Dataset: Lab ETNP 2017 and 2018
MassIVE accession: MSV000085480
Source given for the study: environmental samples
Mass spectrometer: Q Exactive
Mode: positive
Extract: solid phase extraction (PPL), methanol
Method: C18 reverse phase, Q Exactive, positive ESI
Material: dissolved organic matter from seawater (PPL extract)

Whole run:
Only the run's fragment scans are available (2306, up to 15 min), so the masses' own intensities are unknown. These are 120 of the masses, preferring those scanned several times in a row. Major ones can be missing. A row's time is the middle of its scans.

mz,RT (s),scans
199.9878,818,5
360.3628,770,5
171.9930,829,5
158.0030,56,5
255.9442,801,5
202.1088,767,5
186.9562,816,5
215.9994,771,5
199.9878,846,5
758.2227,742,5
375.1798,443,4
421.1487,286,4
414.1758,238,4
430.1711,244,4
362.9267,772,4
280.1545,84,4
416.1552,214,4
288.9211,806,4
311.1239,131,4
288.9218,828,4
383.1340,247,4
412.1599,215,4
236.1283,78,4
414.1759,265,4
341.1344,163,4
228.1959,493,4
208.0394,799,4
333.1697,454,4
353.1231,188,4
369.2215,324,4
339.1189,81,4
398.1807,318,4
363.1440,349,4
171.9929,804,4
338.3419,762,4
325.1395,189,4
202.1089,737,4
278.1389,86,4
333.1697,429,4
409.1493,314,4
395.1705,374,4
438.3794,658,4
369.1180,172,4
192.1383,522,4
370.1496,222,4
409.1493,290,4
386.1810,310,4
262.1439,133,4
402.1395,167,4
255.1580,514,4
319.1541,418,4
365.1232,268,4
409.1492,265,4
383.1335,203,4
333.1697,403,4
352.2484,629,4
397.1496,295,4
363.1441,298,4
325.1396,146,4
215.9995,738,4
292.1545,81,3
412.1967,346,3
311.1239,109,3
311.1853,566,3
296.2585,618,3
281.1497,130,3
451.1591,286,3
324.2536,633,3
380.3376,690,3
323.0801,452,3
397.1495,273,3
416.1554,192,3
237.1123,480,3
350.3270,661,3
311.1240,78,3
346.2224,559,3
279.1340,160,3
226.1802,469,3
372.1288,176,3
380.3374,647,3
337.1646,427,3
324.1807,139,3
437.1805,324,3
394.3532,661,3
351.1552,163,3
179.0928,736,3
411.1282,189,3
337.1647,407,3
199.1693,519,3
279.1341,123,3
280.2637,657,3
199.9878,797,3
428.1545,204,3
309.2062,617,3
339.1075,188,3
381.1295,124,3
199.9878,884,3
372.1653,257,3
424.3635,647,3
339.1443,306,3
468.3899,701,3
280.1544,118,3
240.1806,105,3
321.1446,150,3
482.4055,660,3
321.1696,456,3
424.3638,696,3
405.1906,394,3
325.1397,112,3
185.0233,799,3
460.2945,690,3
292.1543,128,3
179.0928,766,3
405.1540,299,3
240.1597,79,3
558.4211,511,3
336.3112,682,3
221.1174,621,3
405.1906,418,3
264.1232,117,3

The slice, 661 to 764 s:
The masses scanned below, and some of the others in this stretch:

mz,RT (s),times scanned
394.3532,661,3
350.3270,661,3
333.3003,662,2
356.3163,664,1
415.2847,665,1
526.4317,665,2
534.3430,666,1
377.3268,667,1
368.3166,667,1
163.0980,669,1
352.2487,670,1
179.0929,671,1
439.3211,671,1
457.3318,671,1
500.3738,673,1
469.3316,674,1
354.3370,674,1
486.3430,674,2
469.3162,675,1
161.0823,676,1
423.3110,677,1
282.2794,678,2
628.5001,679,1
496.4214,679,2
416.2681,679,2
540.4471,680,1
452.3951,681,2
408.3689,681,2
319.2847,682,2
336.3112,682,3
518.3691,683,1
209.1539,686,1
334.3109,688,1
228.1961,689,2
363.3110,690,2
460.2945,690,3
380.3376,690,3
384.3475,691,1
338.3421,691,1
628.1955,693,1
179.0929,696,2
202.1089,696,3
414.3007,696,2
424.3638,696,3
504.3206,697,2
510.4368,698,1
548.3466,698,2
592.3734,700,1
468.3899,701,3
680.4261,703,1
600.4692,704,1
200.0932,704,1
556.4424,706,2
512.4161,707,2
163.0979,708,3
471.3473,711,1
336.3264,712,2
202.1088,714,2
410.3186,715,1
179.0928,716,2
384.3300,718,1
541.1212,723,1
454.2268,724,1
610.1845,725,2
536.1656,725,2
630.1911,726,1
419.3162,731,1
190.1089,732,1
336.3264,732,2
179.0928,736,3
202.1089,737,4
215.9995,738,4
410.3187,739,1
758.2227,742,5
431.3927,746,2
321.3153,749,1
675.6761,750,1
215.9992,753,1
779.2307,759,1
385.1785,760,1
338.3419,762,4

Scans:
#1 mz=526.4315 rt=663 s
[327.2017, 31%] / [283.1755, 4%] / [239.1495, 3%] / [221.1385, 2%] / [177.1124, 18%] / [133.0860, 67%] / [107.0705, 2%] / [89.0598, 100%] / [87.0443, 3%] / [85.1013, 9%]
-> C27H60NO8+; most likely C27H56O8 as [M+NH4]+. No structure assigned. Likely class: Organooxygen compounds.
Candidates for C27H56O8 [M+NH4]+, with the chance of each: CCCCCCCCCCCCCOCCOCCOCCOCCOCCOCCOCCO 19%; CCCCCCCCCCCC(C)OCCOCCOCCOCCOCCOCCOCCO (in silico) 10%; none of these 71%
Assigned peaks: 85.1013 = C6H13+; 327.2017 = C14H31O8+ loss of C13H29N

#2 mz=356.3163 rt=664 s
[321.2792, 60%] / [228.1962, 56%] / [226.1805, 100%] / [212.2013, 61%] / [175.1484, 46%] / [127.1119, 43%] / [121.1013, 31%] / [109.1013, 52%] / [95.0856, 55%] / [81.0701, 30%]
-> The ion is C21H42NO3+.
Assigned peaks: 81.0701 = C6H9+; 95.0856 = C7H11+; 109.1013 = C8H13+; 121.1013 = C9H13+; 127.1119 = C8H15O+; 175.1484 = C13H19+; 212.2013 = C13H26NO+ loss of C8H16O2; 226.1805 = C13H24NO2+ loss of C8H18O; 228.1962 = C13H26NO2+ loss of C8H16O; 321.2792 = C21H37O2+ loss of H2O + NH3

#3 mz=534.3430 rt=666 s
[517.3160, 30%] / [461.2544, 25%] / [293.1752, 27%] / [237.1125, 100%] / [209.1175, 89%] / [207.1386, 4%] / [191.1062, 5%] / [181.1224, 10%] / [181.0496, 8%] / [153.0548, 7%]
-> C30H48NO7+; most likely C30H44O7 as [M+NH4]+. No structure assigned.
Assigned peaks: 153.0548 = C8H9O3+; 181.0496 = C9H9O4+; 181.1224 = C11H17O2+; 191.1062 = C12H15O2+; 207.1386 = C13H19O2+; 209.1175 = C12H17O3+; 237.1125 = C13H17O4+; 293.1752 = C17H25O4+; 461.2544 = C26H37O7+ loss of C4H11N; 517.3160 = C30H45O7+ loss of NH3

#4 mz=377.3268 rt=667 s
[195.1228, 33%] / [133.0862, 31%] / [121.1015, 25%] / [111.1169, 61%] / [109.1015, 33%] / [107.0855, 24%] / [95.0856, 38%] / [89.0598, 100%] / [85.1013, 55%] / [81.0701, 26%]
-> C21H45O5+; most likely C21H44O5 as [M+H]+. No structure assigned.
Assigned peaks: 81.0701 = C6H9+; 85.1013 = C6H13+; 95.0856 = C7H11+; 107.0855 = C8H11+; 109.1015 = C8H13+; 111.1169 = C8H15+; 121.1015 = C9H13+; 195.1228 = C8H19O5+ loss of C13H26

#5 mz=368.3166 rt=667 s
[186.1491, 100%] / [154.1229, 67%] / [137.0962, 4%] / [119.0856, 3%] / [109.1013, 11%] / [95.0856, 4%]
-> C22H42NO3+; most likely C22H41NO3 as [M+H]+. No structure assigned.
Assigned peaks: 109.1013 = C8H13+; 154.1229 = C9H16NO+; 186.1491 = C10H20NO2+ loss of C12H22O

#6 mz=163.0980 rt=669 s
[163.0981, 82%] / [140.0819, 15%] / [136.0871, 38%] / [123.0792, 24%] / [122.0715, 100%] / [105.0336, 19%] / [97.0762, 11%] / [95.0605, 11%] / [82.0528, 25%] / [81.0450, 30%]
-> The ion is C8H11N4+.
Assigned peaks: 81.0450 = C4H5N2+ loss of C4H6N2; 95.0605 = C5H7N2+ loss of C3H4N2; 97.0762 = C5H9N2+ loss of C3H2N2; 122.0715 = C6H8N3+ loss of C2H3N; 123.0792 = C6H9N3+•; 136.0871 = C7H10N3+ loss of HCN; 163.0981 = C8H11N4+ (precursor)

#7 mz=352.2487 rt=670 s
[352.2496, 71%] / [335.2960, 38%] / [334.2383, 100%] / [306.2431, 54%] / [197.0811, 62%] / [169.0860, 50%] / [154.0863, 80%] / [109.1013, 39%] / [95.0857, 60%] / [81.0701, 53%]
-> The ion is C20H34NO4+.
Assigned peaks: 81.0701 = C6H9+; 95.0857 = C7H11+; 109.1013 = C8H13+; 154.0863 = C8H12NO2+ loss of C12H22O2; 169.0860 = C9H13O3+ loss of C11H21NO; 197.0811 = C10H13O4+ loss of C10H21N; 306.2431 = C19H32NO2+ loss of CH2O2; 334.2383 = C20H32NO3+ loss of H2O; 352.2496 = C20H34NO4+ (precursor)

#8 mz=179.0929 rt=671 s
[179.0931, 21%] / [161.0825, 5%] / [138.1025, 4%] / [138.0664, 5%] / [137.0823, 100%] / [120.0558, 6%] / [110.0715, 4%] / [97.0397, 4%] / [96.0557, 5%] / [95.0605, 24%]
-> The ion is C8H11N4O+.
Assigned peaks: 95.0605 = C5H7N2+ loss of C3H4N2O; 96.0557 = C4H6N3+ loss of C4H5NO; 97.0397 = C4H5N2O+ loss of C4H6N2; 110.0715 = C5H8N3+ loss of C3H3NO; 120.0558 = C6H6N3+ loss of C2H5NO; 137.0823 = C6H9N4+ loss of C2H2O; 138.0664 = C6H8N3O+ loss of C2H3N; 161.0825 = C8H9N4+ loss of H2O; 179.0931 = C8H11N4O+ (precursor)

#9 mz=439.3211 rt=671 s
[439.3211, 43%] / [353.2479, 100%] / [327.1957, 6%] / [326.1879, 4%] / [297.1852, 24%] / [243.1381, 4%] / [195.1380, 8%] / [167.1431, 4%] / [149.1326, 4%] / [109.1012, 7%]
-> The ion is C29H43O3+.
Assigned peaks: 109.1012 = C8H13+; 149.1326 = C11H17+; 195.1380 = C12H19O2+; 297.1852 = C20H25O2+ loss of C9H18O; 327.1957 = C21H27O3+ loss of C8H16; 353.2479 = C24H33O2+ loss of C5H10O; 439.3211 = C29H43O3+ (precursor)

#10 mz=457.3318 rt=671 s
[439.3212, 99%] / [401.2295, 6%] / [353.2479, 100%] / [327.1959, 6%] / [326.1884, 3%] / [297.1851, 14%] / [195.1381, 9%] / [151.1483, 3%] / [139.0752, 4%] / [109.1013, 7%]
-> The ion is C29H45O4+.
Assigned peaks: 109.1013 = C8H13+; 195.1381 = C12H19O2+; 297.1851 = C20H25O2+ loss of C9H20O2; 327.1959 = C21H27O3+ loss of C8H18O; 353.2479 = C24H33O2+ loss of C5H12O2; 439.3212 = C29H43O3+ loss of H2O

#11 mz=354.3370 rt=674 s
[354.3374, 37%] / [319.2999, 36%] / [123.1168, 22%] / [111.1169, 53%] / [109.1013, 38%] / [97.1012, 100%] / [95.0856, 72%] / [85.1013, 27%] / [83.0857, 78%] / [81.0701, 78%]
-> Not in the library, but it fragments like a known compound (NCCCCCCCCCCCCCCCC(=O)C1CCCCC1) offset by +15.9949 = +O. 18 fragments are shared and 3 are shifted. Likely C22H43NO2, observed as [M+H]+. The scaffold is a hypothesis.
Assigned peaks: 81.0701 = C6H9+; 83.0857 = C6H11+; 85.1013 = C6H13+; 95.0856 = C7H11+; 97.1012 = C7H13+; 109.1013 = C8H13+; 111.1169 = C8H15+; 123.1168 = C9H15+; 319.2999 = C22H39O+ loss of H2O + NH3; 354.3374 = C22H44NO2+ (precursor)

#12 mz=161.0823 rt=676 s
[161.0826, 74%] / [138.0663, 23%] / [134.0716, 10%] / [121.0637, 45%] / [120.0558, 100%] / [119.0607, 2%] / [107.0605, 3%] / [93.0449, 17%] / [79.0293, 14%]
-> The ion is C8H9N4+.
Assigned peaks: 79.0293 = C4H3N2+ loss of C4H6N2; 93.0449 = C5H5N2+ loss of C3H4N2; 120.0558 = C6H6N3+ loss of C2H3N; 121.0637 = C6H7N3+•; 134.0716 = C7H8N3+ loss of HCN; 161.0826 = C8H9N4+ (precursor)

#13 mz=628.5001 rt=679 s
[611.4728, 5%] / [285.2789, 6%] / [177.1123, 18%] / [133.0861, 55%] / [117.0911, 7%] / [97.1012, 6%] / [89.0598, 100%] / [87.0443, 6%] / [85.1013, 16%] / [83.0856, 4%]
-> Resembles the [M+NH4]+ spectrum of Polidocanol (CCCCCCCCCCCCOCCOCCOCCOCCOCCOCCOCCOCCOCCO, m/z 600.4681); the precursor differs by +C2H4. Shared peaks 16, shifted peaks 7. Likely C32H66O10, observed as [M+NH4]+. Most simply C2H4 more (chain two carbons longer, or two methyls), position undetermined. The link is tentative.
Assigned peaks: 83.0856 = C6H11+; 85.1013 = C6H13+; 87.0443 = C4H7O2+; 89.0598 = C4H9O2+; 97.1012 = C7H13+; 117.0911 = C6H13O2+; 133.0861 = C6H13O3+; 177.1123 = C8H17O4+; 285.2789 = C18H37O2+; 611.4728 = C32H67O10+ loss of NH3

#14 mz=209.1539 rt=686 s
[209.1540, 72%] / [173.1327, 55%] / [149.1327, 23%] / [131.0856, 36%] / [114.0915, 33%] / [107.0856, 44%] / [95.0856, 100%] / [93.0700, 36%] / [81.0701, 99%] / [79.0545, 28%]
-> The ion is C13H21O2+.
Assigned peaks: 79.0545 = C6H7+ loss of C7H14O2; 81.0701 = C6H9+ loss of C7H12O2; 93.0700 = C7H9+ loss of C6H12O2; 95.0856 = C7H11+ loss of C6H10O2; 107.0856 = C8H11+ loss of C5H10O2; 131.0856 = C10H11+; 149.1327 = C11H17+ loss of C2H4O2; 173.1327 = C13H17+ loss of 2 H2O; 209.1540 = C13H21O2+ (precursor)

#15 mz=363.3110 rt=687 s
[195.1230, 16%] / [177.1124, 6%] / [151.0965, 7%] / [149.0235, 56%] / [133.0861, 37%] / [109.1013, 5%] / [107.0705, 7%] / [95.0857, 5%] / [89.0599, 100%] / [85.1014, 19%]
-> C20H43O5+; most likely C20H42O5 as [M+H]+. No structure assigned. Likely class: Organooxygen compounds.
Candidates for C20H42O5 [M+H]+, with the chance of each: 3,6,9,12-Tetraoxatetracosan-1-ol, CCCCCCCCCCCCOCCOCCOCCOCCO 21%; 2-[2-[2-[2-(3-methylundecoxy)ethoxy]ethoxy]ethoxy]ethanol, CCCCCCCCC(C)CCOCCOCCOCCOCCO 5%; none of these 74%
Assigned peaks: 85.1014 = C6H13+; 95.0857 = C7H11+; 107.0705 = C4H11O3+; 109.1013 = C8H13+; 151.0965 = C6H15O4+; 195.1230 = C8H19O5+ loss of C12H24

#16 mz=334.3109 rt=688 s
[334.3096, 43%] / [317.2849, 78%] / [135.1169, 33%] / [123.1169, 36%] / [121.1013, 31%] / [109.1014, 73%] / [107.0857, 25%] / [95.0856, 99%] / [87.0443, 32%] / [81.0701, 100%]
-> The ion is C22H40NO+.
Assigned peaks: 81.0701 = C6H9+; 95.0856 = C7H11+; 107.0857 = C8H11+; 109.1014 = C8H13+; 121.1013 = C9H13+; 123.1169 = C9H15+; 135.1169 = C10H15+ loss of C12H25NO; 317.2849 = C22H37O+ loss of NH3; 334.3096 = C22H40NO+ (precursor)

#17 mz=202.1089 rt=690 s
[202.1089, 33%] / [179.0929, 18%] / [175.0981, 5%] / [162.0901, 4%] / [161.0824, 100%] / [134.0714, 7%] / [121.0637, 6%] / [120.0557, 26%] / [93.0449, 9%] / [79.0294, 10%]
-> The ion is C10H12N5+.
Assigned peaks: 79.0294 = C4H3N2+ loss of C6H9N3; 93.0449 = C5H5N2+ loss of C5H7N3; 120.0557 = C6H6N3+ loss of C4H6N2; 134.0714 = C7H8N3+ loss of C3H4N2; 161.0824 = C8H9N4+ loss of C2H3N; 175.0981 = C9H11N4+ loss of HCN; 202.1089 = C10H12N5+ (precursor)

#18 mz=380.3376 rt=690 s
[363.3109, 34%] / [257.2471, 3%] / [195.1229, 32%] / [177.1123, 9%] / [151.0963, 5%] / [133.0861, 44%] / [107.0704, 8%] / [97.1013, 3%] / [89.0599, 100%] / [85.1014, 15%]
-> Comes out with scan 15, and the two masses fit one molecule, C20H42O5, as [M+H]+ there and [M+NH4]+ here. Likely 3,6,9,12-Tetraoxatetracosan-1-ol, CCCCCCCCCCCCOCCOCCOCCOCCO or a close isomer (C20H42O5, [M+NH4]+). Likely class: Organooxygen compounds.
Assigned peaks: 85.1014 = C6H13+; 107.0704 = C4H11O3+; 151.0963 = C6H15O4+; 195.1229 = C8H19O5+ loss of C12H27N; 363.3109 = C20H43O5+ loss of NH3

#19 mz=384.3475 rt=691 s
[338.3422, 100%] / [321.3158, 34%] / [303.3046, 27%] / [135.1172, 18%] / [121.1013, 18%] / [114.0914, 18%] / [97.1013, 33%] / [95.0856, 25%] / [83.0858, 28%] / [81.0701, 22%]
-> C23H46NO3+; most likely C23H45NO3 as [M+H]+. No structure assigned.
Candidates for C23H45NO3 [M+H]+, with the chance of each: 23-amino-23-oxotricosanoic acid, NC(=O)CCCCCCCCCCCCCCCCCCCCCC(=O)O 14%; none of these 86%
Assigned peaks: 81.0701 = C6H9+; 83.0858 = C6H11+; 95.0856 = C7H11+; 97.1013 = C7H13+; 114.0914 = C6H12NO+; 121.1013 = C9H13+; 135.1172 = C10H15+; 303.3046 = C22H39+; 321.3158 = C22H41O+ loss of CH5NO2; 338.3422 = C22H44NO+ loss of CH2O2

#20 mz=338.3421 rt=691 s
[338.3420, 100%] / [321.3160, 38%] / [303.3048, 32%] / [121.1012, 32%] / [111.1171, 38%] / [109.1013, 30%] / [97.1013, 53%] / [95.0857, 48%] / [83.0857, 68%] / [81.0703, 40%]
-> The ion is C22H44NO+. Likely class: Fatty Acyls.
Assigned peaks: 81.0703 = C6H9+; 83.0857 = C6H11+; 95.0857 = C7H11+; 97.1013 = C7H13+; 109.1013 = C8H13+; 111.1171 = C8H15+; 121.1012 = C9H13+; 303.3048 = C22H39+ loss of H2O + NH3; 321.3160 = C22H41O+ loss of NH3; 338.3420 = C22H44NO+ (precursor)

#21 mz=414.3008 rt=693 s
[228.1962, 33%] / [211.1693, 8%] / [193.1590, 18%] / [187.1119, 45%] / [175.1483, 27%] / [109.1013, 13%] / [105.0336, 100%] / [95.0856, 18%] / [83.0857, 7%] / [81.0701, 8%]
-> The ion is C26H40NO3+.
Assigned peaks: 81.0701 = C6H9+; 83.0857 = C6H11+; 95.0856 = C7H11+; 105.0336 = C7H5O+; 109.1013 = C8H13+; 175.1483 = C13H19+; 187.1119 = C13H15O+; 193.1590 = C13H21O+; 211.1693 = C13H23O2+; 228.1962 = C13H26NO2+ loss of C13H14O

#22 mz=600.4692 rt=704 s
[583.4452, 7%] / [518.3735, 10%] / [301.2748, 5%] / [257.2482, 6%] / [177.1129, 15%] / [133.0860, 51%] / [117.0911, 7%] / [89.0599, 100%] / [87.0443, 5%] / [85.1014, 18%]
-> The ion is C30H66NO10+.
Assigned peaks: 85.1014 = C6H13+; 87.0443 = C4H7O2+; 89.0599 = C4H9O2+; 117.0911 = C6H13O2+; 133.0860 = C6H13O3+; 177.1129 = C8H17O4+; 257.2482 = C16H33O2+; 301.2748 = C18H37O3+

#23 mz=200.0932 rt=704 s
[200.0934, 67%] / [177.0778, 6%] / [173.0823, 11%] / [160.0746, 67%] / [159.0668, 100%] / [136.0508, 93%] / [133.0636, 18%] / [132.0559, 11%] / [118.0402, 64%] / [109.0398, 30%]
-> The ion is C10H10N5+.
Assigned peaks: 118.0402 = C6H4N3+ loss of C4H6N2; 132.0559 = C7H6N3+ loss of C3H4N2; 133.0636 = C7H7N3+•; 159.0668 = C8H7N4+ loss of C2H3N; 160.0746 = C8H8N4+•; 173.0823 = C9H9N4+ loss of HCN; 200.0934 = C10H10N5+ (precursor)

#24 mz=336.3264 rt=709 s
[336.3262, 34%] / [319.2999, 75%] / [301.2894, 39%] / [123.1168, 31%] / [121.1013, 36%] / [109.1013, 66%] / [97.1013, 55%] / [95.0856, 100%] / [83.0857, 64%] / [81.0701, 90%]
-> C22H42NO+; most likely C22H41NO as [M+H]+. No structure assigned.
Assigned peaks: 81.0701 = C6H9+; 83.0857 = C6H11+; 95.0856 = C7H11+; 97.1013 = C7H13+; 109.1013 = C8H13+; 121.1013 = C9H13+; 123.1168 = C9H15+; 301.2894 = C22H37+ loss of H2O + NH3; 319.2999 = C22H39O+ loss of NH3; 336.3262 = C22H42NO+ (precursor)

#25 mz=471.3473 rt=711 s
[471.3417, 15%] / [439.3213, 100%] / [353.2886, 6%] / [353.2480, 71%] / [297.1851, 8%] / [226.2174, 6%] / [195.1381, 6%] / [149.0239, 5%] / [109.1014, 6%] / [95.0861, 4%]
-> The ion is C30H47O4+.
Assigned peaks: 95.0861 = C7H11+; 109.1014 = C8H13+; 149.0239 = C8H5O3+; 195.1381 = C12H19O2+; 297.1851 = C20H25O2+ loss of C10H22O2; 353.2480 = C24H33O2+ loss of C6H14O2; 439.3213 = C29H43O3+ loss of CH4O; 471.3417 = C30H47O4+ (precursor)

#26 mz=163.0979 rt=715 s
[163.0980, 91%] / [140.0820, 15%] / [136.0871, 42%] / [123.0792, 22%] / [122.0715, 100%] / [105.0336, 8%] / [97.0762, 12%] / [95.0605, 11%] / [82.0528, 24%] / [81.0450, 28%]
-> The ion is C8H11N4+.
Assigned peaks: 81.0450 = C4H5N2+ loss of C4H6N2; 95.0605 = C5H7N2+ loss of C3H4N2; 97.0762 = C5H9N2+ loss of C3H2N2; 122.0715 = C6H8N3+ loss of C2H3N; 123.0792 = C6H9N3+•; 136.0871 = C7H10N3+ loss of HCN; 163.0980 = C8H11N4+ (precursor)

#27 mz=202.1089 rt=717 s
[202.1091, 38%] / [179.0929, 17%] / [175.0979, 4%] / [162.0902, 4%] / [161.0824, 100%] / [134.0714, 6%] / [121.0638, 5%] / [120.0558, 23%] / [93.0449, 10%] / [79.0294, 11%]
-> The ion is C10H12N5+.
Assigned peaks: 79.0294 = C4H3N2+ loss of C6H9N3; 93.0449 = C5H5N2+ loss of C5H7N3; 120.0558 = C6H6N3+ loss of C4H6N2; 134.0714 = C7H8N3+ loss of C3H4N2; 161.0824 = C8H9N4+ loss of C2H3N; 175.0979 = C9H11N4+ loss of HCN; 202.1091 = C10H12N5+ (precursor)

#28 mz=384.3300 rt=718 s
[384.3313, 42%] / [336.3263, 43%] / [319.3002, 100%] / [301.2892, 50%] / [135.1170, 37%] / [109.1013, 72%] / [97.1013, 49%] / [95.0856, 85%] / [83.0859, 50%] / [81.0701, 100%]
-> C23H46NOS+; most likely C23H45NOS as [M+H]+. No structure assigned.
Assigned peaks: 81.0701 = C6H9+; 83.0859 = C6H11+; 95.0856 = C7H11+; 97.1013 = C7H13+; 109.1013 = C8H13+; 135.1170 = C10H15+; 301.2892 = C22H37+; 319.3002 = C22H39O+; 336.3263 = C22H42NO+ loss of CH4S; 384.3313 = C23H46NOS+ (precursor)

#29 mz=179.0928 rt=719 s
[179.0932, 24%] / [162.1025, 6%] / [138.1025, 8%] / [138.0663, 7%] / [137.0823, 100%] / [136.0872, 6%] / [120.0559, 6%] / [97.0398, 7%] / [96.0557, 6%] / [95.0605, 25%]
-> The ion is C8H11N4O+.
Assigned peaks: 95.0605 = C5H7N2+ loss of C3H4N2O; 96.0557 = C4H6N3+ loss of C4H5NO; 97.0398 = C4H5N2O+ loss of C4H6N2; 120.0559 = C6H6N3+ loss of C2H5NO; 136.0872 = C7H10N3+ loss of HNCO; 137.0823 = C6H9N4+ loss of C2H2O; 138.0663 = C6H8N3O+ loss of C2H3N; 179.0932 = C8H11N4O+ (precursor)

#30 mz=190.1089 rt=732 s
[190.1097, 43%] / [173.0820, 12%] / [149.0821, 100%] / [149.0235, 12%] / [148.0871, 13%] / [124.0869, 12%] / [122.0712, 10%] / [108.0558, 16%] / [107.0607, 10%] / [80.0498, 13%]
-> The ion is C9H12N5+.
Assigned peaks: 80.0498 = C5H6N+ loss of C4H6N4; 107.0607 = C6H7N2+ loss of C3H5N3; 108.0558 = C5H6N3+ loss of C4H6N2; 122.0712 = C6H8N3+ loss of C3H4N2; 124.0869 = C6H10N3+ loss of C3H2N2; 148.0871 = C8H10N3+ loss of CH2N2; 149.0821 = C7H9N4+ loss of C2H3N; 173.0820 = C9H9N4+ loss of NH3; 190.1097 = C9H12N5+ (precursor)

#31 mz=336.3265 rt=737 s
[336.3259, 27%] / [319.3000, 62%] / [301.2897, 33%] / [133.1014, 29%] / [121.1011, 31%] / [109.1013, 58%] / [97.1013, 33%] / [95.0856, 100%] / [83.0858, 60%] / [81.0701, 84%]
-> C22H42NO+; most likely C22H41NO as [M+H]+. No structure assigned.
Assigned peaks: 81.0701 = C6H9+; 83.0858 = C6H11+; 95.0856 = C7H11+; 97.1013 = C7H13+; 109.1013 = C8H13+; 121.1011 = C9H13+; 133.1014 = C10H13+; 301.2897 = C22H37+ loss of H2O + NH3; 319.3000 = C22H39O+ loss of NH3; 336.3259 = C22H42NO+ (precursor)

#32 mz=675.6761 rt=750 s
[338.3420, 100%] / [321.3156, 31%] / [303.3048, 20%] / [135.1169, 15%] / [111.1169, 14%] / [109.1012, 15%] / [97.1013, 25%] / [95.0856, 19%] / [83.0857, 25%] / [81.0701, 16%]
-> The ion is C44H87N2O2+.
Assigned peaks: 81.0701 = C6H9+; 83.0857 = C6H11+; 95.0856 = C7H11+; 97.1013 = C7H13+; 109.1012 = C8H13+; 111.1169 = C8H15+; 135.1169 = C10H15+; 303.3048 = C22H39+; 321.3156 = C22H41O+; 338.3420 = C22H44NO+

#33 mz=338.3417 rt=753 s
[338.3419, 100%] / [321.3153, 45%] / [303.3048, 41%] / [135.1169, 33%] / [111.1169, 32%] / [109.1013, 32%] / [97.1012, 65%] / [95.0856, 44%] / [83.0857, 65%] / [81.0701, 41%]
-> The ion is C22H44NO+. Likely class: Fatty Acyls. Possibly formed in the source.
Assigned peaks: 81.0701 = C6H9+; 83.0857 = C6H11+; 95.0856 = C7H11+; 97.1012 = C7H13+; 109.1013 = C8H13+; 111.1169 = C8H15+; 135.1169 = C10H15+; 303.3048 = C22H39+ loss of H2O + NH3; 321.3153 = C22H41O+ loss of NH3; 338.3419 = C22H44NO+ (precursor)

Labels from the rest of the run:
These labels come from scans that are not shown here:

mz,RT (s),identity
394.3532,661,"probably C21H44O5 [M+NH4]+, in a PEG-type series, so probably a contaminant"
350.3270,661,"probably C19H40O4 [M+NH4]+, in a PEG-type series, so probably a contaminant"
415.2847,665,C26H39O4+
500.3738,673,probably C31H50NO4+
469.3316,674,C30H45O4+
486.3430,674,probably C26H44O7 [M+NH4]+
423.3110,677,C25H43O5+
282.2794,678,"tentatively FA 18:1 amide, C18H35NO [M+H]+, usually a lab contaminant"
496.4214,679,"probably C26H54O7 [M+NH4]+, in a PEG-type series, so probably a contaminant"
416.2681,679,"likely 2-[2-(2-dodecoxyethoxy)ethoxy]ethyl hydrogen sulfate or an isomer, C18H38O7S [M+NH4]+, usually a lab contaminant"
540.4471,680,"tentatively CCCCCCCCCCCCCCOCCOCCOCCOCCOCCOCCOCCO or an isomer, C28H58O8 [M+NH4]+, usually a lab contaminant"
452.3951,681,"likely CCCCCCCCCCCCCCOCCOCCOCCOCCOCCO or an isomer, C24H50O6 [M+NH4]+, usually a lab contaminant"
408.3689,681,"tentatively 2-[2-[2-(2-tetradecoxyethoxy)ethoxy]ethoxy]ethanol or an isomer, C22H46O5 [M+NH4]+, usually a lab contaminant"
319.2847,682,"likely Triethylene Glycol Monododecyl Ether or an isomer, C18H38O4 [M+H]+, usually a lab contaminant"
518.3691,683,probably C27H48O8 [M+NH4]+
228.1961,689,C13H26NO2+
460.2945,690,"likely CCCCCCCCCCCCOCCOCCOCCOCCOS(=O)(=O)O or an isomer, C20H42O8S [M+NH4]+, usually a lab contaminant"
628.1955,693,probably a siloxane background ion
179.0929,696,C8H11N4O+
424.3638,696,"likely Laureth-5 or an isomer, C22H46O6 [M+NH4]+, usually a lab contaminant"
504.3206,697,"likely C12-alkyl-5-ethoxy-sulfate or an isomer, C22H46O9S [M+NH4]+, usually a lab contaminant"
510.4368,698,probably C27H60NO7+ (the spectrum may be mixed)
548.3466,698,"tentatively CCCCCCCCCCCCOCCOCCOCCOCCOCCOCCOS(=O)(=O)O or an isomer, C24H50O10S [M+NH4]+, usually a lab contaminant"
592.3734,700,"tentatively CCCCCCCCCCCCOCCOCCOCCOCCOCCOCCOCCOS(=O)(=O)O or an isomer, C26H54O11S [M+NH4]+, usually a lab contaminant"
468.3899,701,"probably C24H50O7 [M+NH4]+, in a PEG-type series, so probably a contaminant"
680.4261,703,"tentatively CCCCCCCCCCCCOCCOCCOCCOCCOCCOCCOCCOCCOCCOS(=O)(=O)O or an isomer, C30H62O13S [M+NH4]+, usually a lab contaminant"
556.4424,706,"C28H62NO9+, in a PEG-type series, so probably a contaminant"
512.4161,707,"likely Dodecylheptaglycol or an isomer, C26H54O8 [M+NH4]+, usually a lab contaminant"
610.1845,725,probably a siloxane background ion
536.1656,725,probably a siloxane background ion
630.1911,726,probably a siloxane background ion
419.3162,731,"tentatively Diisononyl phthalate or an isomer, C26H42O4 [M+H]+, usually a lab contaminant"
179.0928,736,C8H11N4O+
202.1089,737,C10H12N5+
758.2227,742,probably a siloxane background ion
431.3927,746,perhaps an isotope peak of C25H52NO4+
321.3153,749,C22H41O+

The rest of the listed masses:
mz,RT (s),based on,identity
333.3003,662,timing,"probably [M+H]+ of the molecule that gives 350.3270 (C19H40O4), in a PEG-type series, so probably a contaminant"
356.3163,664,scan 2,C21H42NO3+
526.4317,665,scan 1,"probably C27H56O8 [M+NH4]+, in a PEG-type series, so probably a contaminant"
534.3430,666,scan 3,probably C30H44O7 [M+NH4]+
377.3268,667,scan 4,probably C21H44O5 [M+H]+
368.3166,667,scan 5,probably C22H41NO3 [M+H]+
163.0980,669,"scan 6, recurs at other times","C8H11N4+ (perhaps background, or a peak's tail)"
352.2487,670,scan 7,C20H34NO4+
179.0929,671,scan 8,C8H11N4O+
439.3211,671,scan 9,C29H43O3+
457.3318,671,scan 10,C29H45O4+
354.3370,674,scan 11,probably C22H43NO2 [M+H]+
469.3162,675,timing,probably [M+H]+ of the molecule that gives 486.3430 (C26H44O7)
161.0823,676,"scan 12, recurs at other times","C8H9N4+ (perhaps background, or a peak's tail)"
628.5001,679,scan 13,"probably C32H66O10 [M+NH4]+, in a PEG-type series, so probably a contaminant"
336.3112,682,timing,"probably [M+NH4]+ of the molecule that gives 319.2847 (likely Triethylene Glycol Monododecyl Ether or an isomer), usually a lab contaminant"
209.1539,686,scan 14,C13H21O2+
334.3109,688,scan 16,C22H40NO+
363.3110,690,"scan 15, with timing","probably [M+H]+ of the molecule that gives 380.3376 (likely 3,6,9,12-Tetraoxatetracosan-1-ol or an isomer), usually a lab contaminant"
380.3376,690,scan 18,"likely 3,6,9,12-Tetraoxatetracosan-1-ol or an isomer, C20H42O5 [M+NH4]+, usually a lab contaminant"
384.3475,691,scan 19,probably C23H45NO3 [M+H]+
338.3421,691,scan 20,C22H44NO+
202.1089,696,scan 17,C10H12N5+
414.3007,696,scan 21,C26H40NO3+
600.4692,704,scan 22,"C30H66NO10+, in a PEG-type series, so probably a contaminant"
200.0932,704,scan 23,C10H10N5+
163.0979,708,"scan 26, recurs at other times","C8H11N4+ (perhaps background, or a peak's tail)"
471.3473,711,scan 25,C30H47O4+
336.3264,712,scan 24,probably C22H41NO [M+H]+
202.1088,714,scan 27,C10H12N5+
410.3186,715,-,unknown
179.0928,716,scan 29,C8H11N4O+
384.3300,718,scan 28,probably C23H45NOS [M+H]+
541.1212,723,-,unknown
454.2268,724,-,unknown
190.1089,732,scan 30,C9H12N5+
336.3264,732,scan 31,probably C22H41NO [M+H]+
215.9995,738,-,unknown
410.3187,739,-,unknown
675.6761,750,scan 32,C44H87N2O2+
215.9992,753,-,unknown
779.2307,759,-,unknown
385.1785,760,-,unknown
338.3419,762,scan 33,C22H44NO+

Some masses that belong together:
- At 661 s, 2 masses probably come from one molecule, C19H40O4, in a PEG-type series, so probably a contaminant: 350.3270 [M+NH4]+ and 333.3003 [M+H]+.
- At 674 s, 2 masses probably come from one molecule, C26H44O7: 486.3430 [M+NH4]+ and 469.3162 [M+H]+.
- At 682 s, 2 masses probably come from one molecule, likely Triethylene Glycol Monododecyl Ether or an isomer (C18H38O4), usually a lab contaminant: 319.2847 [M+H]+ and 336.3112 [M+NH4]+.
- At 690 s, 2 masses probably come from one molecule, likely 3,6,9,12-Tetraoxatetracosan-1-ol or an isomer (C20H42O5), usually a lab contaminant: 380.3376 [M+NH4]+ and 363.3110 [M+H]+.